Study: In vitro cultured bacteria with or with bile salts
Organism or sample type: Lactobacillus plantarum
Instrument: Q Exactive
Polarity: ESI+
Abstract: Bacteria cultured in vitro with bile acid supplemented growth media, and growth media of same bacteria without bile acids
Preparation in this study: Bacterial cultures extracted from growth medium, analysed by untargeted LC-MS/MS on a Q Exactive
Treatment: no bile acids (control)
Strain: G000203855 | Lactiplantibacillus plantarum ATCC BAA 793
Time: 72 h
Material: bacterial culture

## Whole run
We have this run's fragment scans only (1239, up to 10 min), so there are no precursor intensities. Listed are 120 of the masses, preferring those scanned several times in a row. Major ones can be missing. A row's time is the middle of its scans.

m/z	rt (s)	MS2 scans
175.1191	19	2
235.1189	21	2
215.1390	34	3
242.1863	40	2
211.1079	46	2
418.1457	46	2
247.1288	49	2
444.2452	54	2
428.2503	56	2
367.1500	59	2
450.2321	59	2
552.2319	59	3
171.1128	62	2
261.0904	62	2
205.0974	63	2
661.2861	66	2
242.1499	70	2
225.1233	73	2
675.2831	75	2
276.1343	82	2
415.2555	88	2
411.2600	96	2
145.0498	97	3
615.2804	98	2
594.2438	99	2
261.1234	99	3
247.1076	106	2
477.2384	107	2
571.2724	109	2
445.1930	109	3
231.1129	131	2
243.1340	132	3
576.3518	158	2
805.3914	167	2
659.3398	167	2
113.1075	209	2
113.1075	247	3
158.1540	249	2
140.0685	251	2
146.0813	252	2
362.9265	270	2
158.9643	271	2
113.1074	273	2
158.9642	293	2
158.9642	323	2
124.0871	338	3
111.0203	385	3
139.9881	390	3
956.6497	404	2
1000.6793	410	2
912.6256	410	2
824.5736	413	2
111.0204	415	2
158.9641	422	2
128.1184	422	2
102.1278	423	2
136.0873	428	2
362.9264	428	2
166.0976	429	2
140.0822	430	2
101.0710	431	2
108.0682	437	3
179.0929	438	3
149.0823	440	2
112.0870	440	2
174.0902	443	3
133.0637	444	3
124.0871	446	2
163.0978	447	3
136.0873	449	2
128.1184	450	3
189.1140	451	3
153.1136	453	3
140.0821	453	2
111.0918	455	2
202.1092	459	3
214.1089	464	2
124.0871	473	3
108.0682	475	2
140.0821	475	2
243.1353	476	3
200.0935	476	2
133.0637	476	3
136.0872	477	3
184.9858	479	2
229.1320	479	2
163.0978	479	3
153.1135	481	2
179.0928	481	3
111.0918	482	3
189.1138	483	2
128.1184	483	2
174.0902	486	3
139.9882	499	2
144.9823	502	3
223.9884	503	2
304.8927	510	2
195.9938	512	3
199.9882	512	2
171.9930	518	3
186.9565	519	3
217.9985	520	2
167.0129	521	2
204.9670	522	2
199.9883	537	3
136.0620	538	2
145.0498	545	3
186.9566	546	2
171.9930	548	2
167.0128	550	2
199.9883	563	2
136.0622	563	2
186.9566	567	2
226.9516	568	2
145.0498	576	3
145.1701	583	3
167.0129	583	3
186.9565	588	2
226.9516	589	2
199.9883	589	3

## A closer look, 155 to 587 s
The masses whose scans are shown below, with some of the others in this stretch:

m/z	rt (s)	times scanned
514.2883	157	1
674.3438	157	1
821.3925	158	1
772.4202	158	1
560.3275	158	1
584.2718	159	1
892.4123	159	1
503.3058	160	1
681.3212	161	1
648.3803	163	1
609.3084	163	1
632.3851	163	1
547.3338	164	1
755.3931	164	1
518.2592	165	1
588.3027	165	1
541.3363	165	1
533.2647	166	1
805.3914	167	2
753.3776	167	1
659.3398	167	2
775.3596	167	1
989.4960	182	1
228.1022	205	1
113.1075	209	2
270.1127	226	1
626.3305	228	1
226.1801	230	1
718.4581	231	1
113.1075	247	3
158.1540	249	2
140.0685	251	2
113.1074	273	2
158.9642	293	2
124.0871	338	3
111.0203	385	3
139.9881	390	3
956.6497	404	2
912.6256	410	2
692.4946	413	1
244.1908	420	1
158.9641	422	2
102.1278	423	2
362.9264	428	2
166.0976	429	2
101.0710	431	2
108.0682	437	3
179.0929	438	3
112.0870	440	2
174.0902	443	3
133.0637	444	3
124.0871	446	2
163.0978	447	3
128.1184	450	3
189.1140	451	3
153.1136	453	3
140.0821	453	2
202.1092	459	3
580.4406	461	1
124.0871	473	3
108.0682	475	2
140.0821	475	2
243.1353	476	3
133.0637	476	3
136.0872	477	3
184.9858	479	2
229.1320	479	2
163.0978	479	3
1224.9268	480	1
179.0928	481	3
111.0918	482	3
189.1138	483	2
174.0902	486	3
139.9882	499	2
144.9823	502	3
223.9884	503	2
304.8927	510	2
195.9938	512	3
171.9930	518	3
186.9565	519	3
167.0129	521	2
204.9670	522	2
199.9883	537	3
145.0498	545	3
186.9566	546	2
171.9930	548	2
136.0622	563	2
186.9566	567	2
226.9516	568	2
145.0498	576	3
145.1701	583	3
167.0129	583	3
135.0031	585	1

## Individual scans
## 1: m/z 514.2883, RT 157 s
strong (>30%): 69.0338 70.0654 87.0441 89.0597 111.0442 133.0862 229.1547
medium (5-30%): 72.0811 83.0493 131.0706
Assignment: C23H40N5O8+; most likely C23H39N5O8 as [M+H]+. No structure assigned. This scan alone may not settle the call.
Fragment ions:
  229.1547 = C11H21N2O3+
  133.0862 = C6H13O3+
  131.0706 = C6H11O3+
  111.0442 = C6H7O2+
  89.0597 = C4H9O2+
  87.0441 = C4H7O2+
  83.0493 = C5H7O+
  72.0811 = C4H10N+
  70.0654 = C4H8N+
  69.0338 = C4H5O+

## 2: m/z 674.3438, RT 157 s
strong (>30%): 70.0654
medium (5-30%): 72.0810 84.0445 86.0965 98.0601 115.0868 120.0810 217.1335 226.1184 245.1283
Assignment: By mass alone: 120.0810 C8H10N+, 115.0868 C5H11N2O+, 98.0601 C5H8NO+, 86.0965 C5H12N+, 84.0445 C4H6NO+, 72.0810 C4H10N+, 70.0654 C4H8N+. Candidate ion formulas, none certain: C38H48N3O8+, score 0.09.

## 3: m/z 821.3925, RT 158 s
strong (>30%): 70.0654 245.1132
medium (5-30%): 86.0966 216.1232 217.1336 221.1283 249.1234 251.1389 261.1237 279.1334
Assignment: Best ion formula, uncertain: C38H57N6O14+.
Fragment ions:
  279.1334 = C14H19N2O4+
  261.1237 = C14H17N2O3+
  251.1389 = C13H19N2O3+
  249.1234 = C13H17N2O3+
  245.1132 = C10H17N2O5+
  221.1283 = C12H17N2O2+
  217.1336 = C13H17N2O+
  216.1232 = C10H18NO4+
  86.0966 = C5H12N+
  70.0654 = C4H8N+

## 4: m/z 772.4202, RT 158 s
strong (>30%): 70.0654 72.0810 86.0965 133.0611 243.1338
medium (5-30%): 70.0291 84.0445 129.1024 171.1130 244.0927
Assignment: Best ion formula, uncertain: C33H58N9O12+.
Fragment ions:
  244.0927 = C9H14N3O5+
  243.1338 = C11H19N2O4+
  171.1130 = C8H15N2O2+
  133.0611 = C4H9N2O3+
  129.1024 = C6H13N2O+
  86.0965 = C5H12N+
  84.0445 = C4H6NO+
  72.0810 = C4H10N+
  70.0654 = C4H8N+
  70.0291 = C3H4NO+

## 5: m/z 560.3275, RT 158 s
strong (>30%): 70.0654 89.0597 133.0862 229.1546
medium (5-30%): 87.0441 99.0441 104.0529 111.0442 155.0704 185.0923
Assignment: Ion formula C24H50NO13+; adduct and structure open. This scan alone may not settle the call.
Fragment ions:
  155.0704 = C8H11O3+
  133.0862 = C6H13O3+
  111.0442 = C6H7O2+
  99.0441 = C5H7O2+
  89.0597 = C4H9O2+
  87.0441 = C4H7O2+

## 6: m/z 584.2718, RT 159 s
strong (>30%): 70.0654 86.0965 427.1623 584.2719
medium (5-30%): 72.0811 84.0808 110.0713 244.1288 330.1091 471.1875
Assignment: C24H43N5NaO8S+; most likely C24H43N5O8S as [M+Na]+. No structure assigned. Another ion of the same compound would help confirm this.
Fragment ions:
  584.2719 = precursor
  471.1875 = C18H32N4NaO7S+ (loss of C6H11NO)
  427.1623 = C16H28N4NaO6S+ (loss of C8H15NO2)
  244.1288 = C10H18N3O4+
  110.0713 = C5H8N3+
  86.0965 = C5H12N+
  84.0808 = C5H10N+
  72.0811 = C4H10N+
  70.0654 = C4H8N+

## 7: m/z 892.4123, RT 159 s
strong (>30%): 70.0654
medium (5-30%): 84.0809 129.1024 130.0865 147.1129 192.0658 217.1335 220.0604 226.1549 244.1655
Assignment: By mass alone: 147.1129 C6H15N2O2+, 130.0865 C6H12NO2+, 129.1024 C6H13N2O+, 84.0809 C5H10N+, 70.0654 C4H8N+.

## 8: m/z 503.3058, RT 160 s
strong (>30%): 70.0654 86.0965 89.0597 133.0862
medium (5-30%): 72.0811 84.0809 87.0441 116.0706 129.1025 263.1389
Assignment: By mass alone: 133.0862 C6H13O3+, 129.1025 C6H13N2O+, 116.0706 C5H10NO2+, 89.0597 C4H9O2+, 87.0441 C4H7O2+, 86.0965 C5H12N+, 84.0809 C5H10N+, 72.0811 C4H10N+, 70.0654 C4H8N+.

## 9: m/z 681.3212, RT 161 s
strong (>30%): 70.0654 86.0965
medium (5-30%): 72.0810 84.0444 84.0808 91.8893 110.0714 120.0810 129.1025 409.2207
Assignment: Tentatively CC(NC(=O)C(N)C(C)C)C(=O)N1CCCC1C(=O)NC(Cc1ccccc1)C(=O)N1CCCC1C(=O)NC(CCC(=O)O)C(=O)O or a related isomer (C32H46N6O9, [M+Na]+). Likely class: Carboxylic acids and derivatives. Another ion of the same compound would help confirm this.
Fragment ions:
  129.1025 = C6H13N2O+
  120.0810 = C8H10N+
  110.0714 = C5H8N3+
  86.0965 = C5H12N+
  84.0808 = C5H10N+
  84.0444 = C4H6NO+
  72.0810 = C4H10N+
  70.0654 = C4H8N+

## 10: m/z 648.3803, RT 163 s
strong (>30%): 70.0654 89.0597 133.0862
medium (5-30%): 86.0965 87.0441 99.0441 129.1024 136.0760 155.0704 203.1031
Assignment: Best ion formula, uncertain: C28H58NO15+. This scan alone may not settle the call.
Fragment ions:
  155.0704 = C8H11O3+
  133.0862 = C6H13O3+
  99.0441 = C5H7O2+
  89.0597 = C4H9O2+
  87.0441 = C4H7O2+

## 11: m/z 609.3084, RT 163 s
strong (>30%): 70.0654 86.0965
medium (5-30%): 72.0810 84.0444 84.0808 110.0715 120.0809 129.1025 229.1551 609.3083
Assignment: By mass alone: 129.1025 C6H13N2O+, 120.0809 C8H10N+, 110.0715 C5H8N3+, 86.0965 C5H12N+, 84.0808 C5H10N+, 84.0444 C4H6NO+, 72.0810 C4H10N+, 70.0654 C4H8N+.

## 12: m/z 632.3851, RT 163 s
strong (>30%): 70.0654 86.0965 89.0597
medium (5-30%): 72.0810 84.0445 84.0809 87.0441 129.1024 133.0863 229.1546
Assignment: Best ion formula, uncertain: C28H58NO14+. This spectrum alone may not be enough to confirm it.
Fragment ions:
  133.0863 = C6H13O3+
  89.0597 = C4H9O2+
  87.0441 = C4H7O2+

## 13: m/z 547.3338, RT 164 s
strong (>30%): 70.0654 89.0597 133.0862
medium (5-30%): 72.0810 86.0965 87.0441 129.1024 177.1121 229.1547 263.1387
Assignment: By mass alone: 133.0862 C6H13O3+, 129.1024 C6H13N2O+, 89.0597 C4H9O2+, 87.0441 C4H7O2+, 86.0965 C5H12N+, 72.0810 C4H10N+, 70.0654 C4H8N+. Candidate ion formulas, none certain: C25H47N4O9+, score 0.12.

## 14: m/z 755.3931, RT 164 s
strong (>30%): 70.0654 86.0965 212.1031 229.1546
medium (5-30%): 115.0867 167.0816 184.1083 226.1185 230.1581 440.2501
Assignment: C33H55N8O12+; most likely C33H54N8O12 as [M+H]+. No structure assigned.
Fragment ions:
  229.1546 = C11H21N2O3+
  226.1185 = C10H16N3O3+
  212.1031 = C9H14N3O3+
  184.1083 = C8H14N3O2+
  167.0816 = C8H11N2O2+
  115.0867 = C5H11N2O+
  86.0965 = C5H12N+
  70.0654 = C4H8N+

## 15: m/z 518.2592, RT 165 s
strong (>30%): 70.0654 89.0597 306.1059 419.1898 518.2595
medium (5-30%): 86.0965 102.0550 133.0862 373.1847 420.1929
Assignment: C23H37N5NaO7+; most likely C23H37N5O7 as [M+Na]+. No structure assigned.
Fragment ions:
  518.2595 = precursor
  419.1898 = C18H28N4NaO6+ (loss of C5H9NO)
  373.1847 = C17H26N4NaO4+ (loss of C6H11NO3)
  306.1059 = C12H17N3NaO5+
  133.0862 = C6H13O3+
  102.0550 = C4H8NO2+
  89.0597 = C4H9O2+
  86.0965 = C5H12N+
  70.0654 = C4H8N+

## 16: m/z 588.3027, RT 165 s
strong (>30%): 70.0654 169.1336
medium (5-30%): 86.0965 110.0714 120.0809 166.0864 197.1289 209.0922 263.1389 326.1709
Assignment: Tentatively CC(C)C(NC(=O)C1CCCN1)C(=O)NC(CCC(=O)O)C(=O)N1CCCC1C(=O)NC(Cc1ccccc1)C(=O)O or a related isomer (C29H41N5O8, [M+H]+).
Fragment ions:
  326.1709 = C15H24N3O5+
  263.1389 = C14H19N2O3+
  209.0922 = C10H13N2O3+
  197.1289 = C10H17N2O2+
  169.1336 = C9H17N2O+
  166.0864 = C9H12NO2+
  120.0809 = C8H10N+
  110.0714 = C5H8N3+
  86.0965 = C5H12N+
  70.0654 = C4H8N+
Structure candidates for C29H41N5O8 [M+H]+, most likely first:
  CC(C)C(NC(=O)C1CCCN1)C(=O)NC(CCC(=O)O)C(=O)N1CCCC1C(=O)NC(Cc1ccccc1)C(=O)O (0.39)
  CC(C)C(N)C(=O)N1CCCC1C(=O)NC(CCC(=O)O)C(=O)N1CCCC1C(=O)NC(Cc1ccccc1)C(=O)O (in silico) (0.06)
  other (0.55)

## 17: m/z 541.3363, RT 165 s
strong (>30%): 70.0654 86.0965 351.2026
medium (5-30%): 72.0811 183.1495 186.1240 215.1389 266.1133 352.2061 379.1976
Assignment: By mass alone: 86.0965 C5H12N+, 72.0811 C4H10N+, 70.0654 C4H8N+.

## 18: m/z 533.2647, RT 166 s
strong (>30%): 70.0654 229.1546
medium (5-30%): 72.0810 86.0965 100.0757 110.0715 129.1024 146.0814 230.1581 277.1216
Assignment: Candidate ion formulas, none certain: C31H37N2O6+, score 0.52. If C31H37N2O6+: assigned ions: 277.1216 C19H17O2+, 229.1546 C11H21N2O3+, 146.0814 C6H12NO3+, 129.1024 C6H13N2O+, 100.0757 C5H10NO+, 86.0965 C5H12N+, 72.0810 C4H10N+, 70.0654 C4H8N+.

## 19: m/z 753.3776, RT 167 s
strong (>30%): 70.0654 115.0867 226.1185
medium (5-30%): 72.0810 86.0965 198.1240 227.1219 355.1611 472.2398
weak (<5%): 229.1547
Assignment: C33H53N8O12+; most likely C33H52N8O12 as [M+H]+. No structure assigned. Likely class: Polypeptides.
Fragment ions:
  229.1547 = C11H21N2O3+
  226.1185 = C10H16N3O3+
  198.1240 = C9H16N3O2+
  115.0867 = C5H11N2O+
  86.0965 = C5H12N+
  72.0810 = C4H10N+
  70.0654 = C4H8N+
Structure candidates for C33H52N8O12 [M+H]+, most likely first:
  CC(C)CC(NC(=O)CNC(=O)C1CCC(=O)N1)C(=O)N1CCCC1C(=O)NC(CCC(N)=O)C(=O)NC(CCC(=O)O)C(=O)NC(C(=O)O)C(C)C (in silico) (0.06)
  CCC(C)C(NC(=O)CNC(=O)C1CCC(=O)N1)C(=O)N1CCCC1C(=O)NC(CCC(N)=O)C(=O)NC(CCC(=O)O)C(=O)NC(C(=O)O)C(C)C (in silico) (0.04)
  other (0.90)

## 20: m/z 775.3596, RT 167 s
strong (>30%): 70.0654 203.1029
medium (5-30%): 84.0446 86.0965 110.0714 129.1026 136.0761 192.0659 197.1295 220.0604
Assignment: Elutes with scan 19, and the two masses fit one molecule, C33H52N8O12, as [M+H]+ there and [M+Na]+ here. So this ion is probably C33H52N8NaO12+.
Fragment ions:
  203.1029 = C8H15N2O4+
  192.0659 = C10H10NO3+
  136.0761 = C8H10NO+
  129.1026 = C6H13N2O+
  110.0714 = C5H8N3+
  86.0965 = C5H12N+
  84.0446 = C4H6NO+
  70.0654 = C4H8N+

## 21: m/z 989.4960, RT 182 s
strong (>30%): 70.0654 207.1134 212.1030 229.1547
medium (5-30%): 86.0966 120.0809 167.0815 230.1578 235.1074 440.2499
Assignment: Best ion formula, uncertain: C45H69N10O15+.
Fragment ions:
  235.1074 = C12H15N2O3+
  229.1547 = C11H21N2O3+
  212.1030 = C9H14N3O3+
  207.1134 = C11H15N2O2+
  167.0815 = C8H11N2O2+
  120.0809 = C8H10N+
  86.0966 = C5H12N+
  70.0654 = C4H8N+

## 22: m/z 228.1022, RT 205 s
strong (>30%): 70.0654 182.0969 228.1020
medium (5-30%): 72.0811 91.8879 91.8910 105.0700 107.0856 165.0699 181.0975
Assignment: Best ion formula, uncertain: C14H14NO2+.
Fragment ions:
  228.1020 = precursor
  182.0969 = C13H12N+ (loss of CH2O2)
  165.0699 = C13H9+ (loss of CH5NO2)
  107.0856 = C8H11+ (loss of C6H3NO2)
  105.0700 = C8H9+ (loss of C6H5NO2)
  70.0654 = C4H8N+ (loss of C10H6O2)

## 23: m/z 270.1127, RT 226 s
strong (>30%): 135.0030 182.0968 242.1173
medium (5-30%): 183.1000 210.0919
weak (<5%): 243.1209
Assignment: Mass differences fit CO to 242.1173, C2H4O2 to 210.0919.

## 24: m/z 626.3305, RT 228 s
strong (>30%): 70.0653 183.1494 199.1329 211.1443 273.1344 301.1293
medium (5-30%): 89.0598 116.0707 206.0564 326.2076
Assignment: C31H44N7O7+; most likely C31H43N7O7 as [M+H]+. No structure assigned.
Fragment ions:
  326.2076 = C16H28N3O4+
  211.1443 = C11H19N2O2+
  206.0564 = C9H8N3O3+
  199.1329 = C11H19O3+
  183.1494 = C10H19N2O+
  116.0707 = C5H10NO2+
  70.0653 = C4H8N+

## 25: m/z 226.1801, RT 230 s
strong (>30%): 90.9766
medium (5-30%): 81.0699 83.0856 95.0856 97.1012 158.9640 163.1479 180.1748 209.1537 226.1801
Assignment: Best ion formula, uncertain: C13H24NO2+. Much of the strong signal is not assigned to this ion.

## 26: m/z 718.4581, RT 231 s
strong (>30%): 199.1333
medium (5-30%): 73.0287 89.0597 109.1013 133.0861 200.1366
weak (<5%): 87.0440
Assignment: C33H68NO15+; most likely C33H64O15 as [M+NH4]+. No structure assigned.
Fragment ions:
  199.1333 = C11H19O3+
  133.0861 = C6H13O3+
  109.1013 = C8H13+
  89.0597 = C4H9O2+
  87.0440 = C4H7O2+
  73.0287 = C3H5O2+

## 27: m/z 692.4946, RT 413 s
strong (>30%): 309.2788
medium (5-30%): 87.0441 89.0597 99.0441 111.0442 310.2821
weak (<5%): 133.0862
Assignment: Best ion formula, uncertain: C34H71NNaO11+. Another ion of the same compound would help confirm this.
Fragment ions:
  309.2788 = C20H37O2+
  133.0862 = C6H13O3+
  111.0442 = C6H7O2+
  99.0441 = C5H7O2+
  89.0597 = C4H9O2+
  87.0441 = C4H7O2+

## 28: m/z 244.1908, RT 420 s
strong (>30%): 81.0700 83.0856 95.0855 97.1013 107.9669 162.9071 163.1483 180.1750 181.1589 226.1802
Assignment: C13H26NO3+; most likely C13H25NO3 as [M+H]+. No structure assigned.
Fragment ions:
  226.1802 = C13H24NO2+ (loss of H2O)
  181.1589 = C12H21O+ (loss of CH5NO2)
  180.1750 = C12H22N+ (loss of CH2O2 + H2O)
  163.1483 = C12H19+
  97.1013 = C7H13+ (loss of C6H13NO3)
  95.0855 = C7H11+ (loss of C6H15NO3)
  83.0856 = C6H11+ (loss of C7H15NO3)
  81.0700 = C6H9+ (loss of C7H17NO3)

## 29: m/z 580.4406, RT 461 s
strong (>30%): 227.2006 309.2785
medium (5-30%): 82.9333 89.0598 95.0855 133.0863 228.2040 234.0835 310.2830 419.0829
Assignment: By mass alone: 133.0863 C6H13O3+, 95.0855 C7H11+, 89.0598 C4H9O2+. Candidate ion formulas, none certain: C30H62NO9+, score 0.15.

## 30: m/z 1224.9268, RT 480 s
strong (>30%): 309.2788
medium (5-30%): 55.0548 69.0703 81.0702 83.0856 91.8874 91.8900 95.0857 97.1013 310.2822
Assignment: By mass alone: 97.1013 C7H13+, 95.0857 C7H11+, 83.0856 C6H11+, 81.0702 C6H9+, 69.0703 C5H9+, 55.0548 C4H7+.

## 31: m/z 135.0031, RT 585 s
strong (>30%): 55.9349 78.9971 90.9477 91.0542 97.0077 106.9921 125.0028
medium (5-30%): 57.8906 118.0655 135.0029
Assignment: Unassigned.

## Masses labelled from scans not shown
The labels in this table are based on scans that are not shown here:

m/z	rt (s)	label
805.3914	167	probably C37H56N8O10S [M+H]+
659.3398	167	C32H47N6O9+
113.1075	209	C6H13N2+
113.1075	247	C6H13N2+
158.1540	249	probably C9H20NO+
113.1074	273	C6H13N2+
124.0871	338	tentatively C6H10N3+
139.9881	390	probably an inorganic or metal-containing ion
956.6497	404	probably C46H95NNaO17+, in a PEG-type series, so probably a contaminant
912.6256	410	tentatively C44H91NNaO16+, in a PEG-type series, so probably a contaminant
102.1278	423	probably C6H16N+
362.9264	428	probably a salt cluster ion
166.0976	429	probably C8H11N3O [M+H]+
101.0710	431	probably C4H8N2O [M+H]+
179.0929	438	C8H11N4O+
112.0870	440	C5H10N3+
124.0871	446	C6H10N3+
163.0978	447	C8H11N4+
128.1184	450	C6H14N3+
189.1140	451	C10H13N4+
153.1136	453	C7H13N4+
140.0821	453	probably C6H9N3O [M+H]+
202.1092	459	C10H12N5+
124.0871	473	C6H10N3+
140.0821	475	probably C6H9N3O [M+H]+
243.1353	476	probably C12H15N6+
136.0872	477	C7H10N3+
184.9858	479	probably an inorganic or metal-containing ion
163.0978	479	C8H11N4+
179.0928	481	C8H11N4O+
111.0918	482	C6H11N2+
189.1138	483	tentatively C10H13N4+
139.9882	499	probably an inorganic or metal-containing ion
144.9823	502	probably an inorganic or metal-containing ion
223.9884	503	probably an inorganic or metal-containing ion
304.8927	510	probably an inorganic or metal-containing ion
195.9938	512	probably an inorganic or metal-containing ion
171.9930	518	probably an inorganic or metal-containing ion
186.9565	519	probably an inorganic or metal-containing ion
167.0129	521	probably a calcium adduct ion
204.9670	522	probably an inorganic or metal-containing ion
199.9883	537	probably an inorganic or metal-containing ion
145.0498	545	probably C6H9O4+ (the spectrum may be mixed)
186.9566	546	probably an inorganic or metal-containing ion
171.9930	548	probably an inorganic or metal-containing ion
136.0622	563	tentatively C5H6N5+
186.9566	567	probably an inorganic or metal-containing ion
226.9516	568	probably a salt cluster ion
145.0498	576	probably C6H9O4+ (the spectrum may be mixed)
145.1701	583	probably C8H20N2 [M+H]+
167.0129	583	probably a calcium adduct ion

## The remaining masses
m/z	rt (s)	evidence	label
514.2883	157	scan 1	probably C23H39N5O8 [M+H]+
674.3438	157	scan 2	not assigned
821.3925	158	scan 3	tentatively C38H57N6O14+
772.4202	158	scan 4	tentatively C33H58N9O12+
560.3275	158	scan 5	probably C24H50NO13+, in a PEG-type series, so probably a contaminant
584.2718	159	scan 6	probably C24H43N5O8S [M+Na]+
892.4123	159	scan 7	not assigned
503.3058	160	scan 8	not assigned
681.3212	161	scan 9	tentatively CC(NC(=O)C(N)C(C)C)C(=O)N1CCCC1C(=O)NC(Cc1ccccc1)C(=O)N1CCCC1C(=O)NC(CCC(=O)O)C(=O)O or an isomer, C32H46N6O9 [M+Na]+
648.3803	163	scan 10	tentatively C28H58NO15+, in a PEG-type series, so probably a contaminant
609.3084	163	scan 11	not assigned
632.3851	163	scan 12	tentatively C28H58NO14+
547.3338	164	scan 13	not assigned
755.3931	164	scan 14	probably C33H54N8O12 [M+H]+
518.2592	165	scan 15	probably C23H37N5O7 [M+Na]+
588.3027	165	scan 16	tentatively CC(C)C(NC(=O)C1CCCN1)C(=O)NC(CCC(=O)O)C(=O)N1CCCC1C(=O)NC(Cc1ccccc1)C(=O)O or an isomer, C29H41N5O8 [M+H]+
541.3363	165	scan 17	not assigned
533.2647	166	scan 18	not assigned
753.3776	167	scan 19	probably C33H52N8O12 [M+H]+
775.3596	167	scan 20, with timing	probably [M+Na]+ of the molecule that gives 753.3776 (C33H52N8O12)
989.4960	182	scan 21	tentatively C45H69N10O15+
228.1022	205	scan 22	tentatively C14H14NO2+
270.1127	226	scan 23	not assigned
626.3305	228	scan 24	probably C31H43N7O7 [M+H]+
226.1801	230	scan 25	tentatively C13H24NO2+ (the spectrum may be mixed)
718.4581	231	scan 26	probably C33H64O15 [M+NH4]+
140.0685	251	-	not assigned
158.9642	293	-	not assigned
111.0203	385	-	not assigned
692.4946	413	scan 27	tentatively C34H71NNaO11+, in a PEG-type series, so probably a contaminant
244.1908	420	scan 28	probably C13H25NO3 [M+H]+
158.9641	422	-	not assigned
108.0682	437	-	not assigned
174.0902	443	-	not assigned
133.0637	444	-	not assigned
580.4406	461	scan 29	not assigned
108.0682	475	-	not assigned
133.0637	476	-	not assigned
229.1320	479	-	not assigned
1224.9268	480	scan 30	not assigned
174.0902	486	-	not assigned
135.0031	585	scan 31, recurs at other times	not assigned (perhaps background, or a peak's tail)

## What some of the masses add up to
- At 167 s, 2 masses probably come from one molecule, C33H52N8O12: 753.3776 [M+H]+ and 775.3596 [M+Na]+.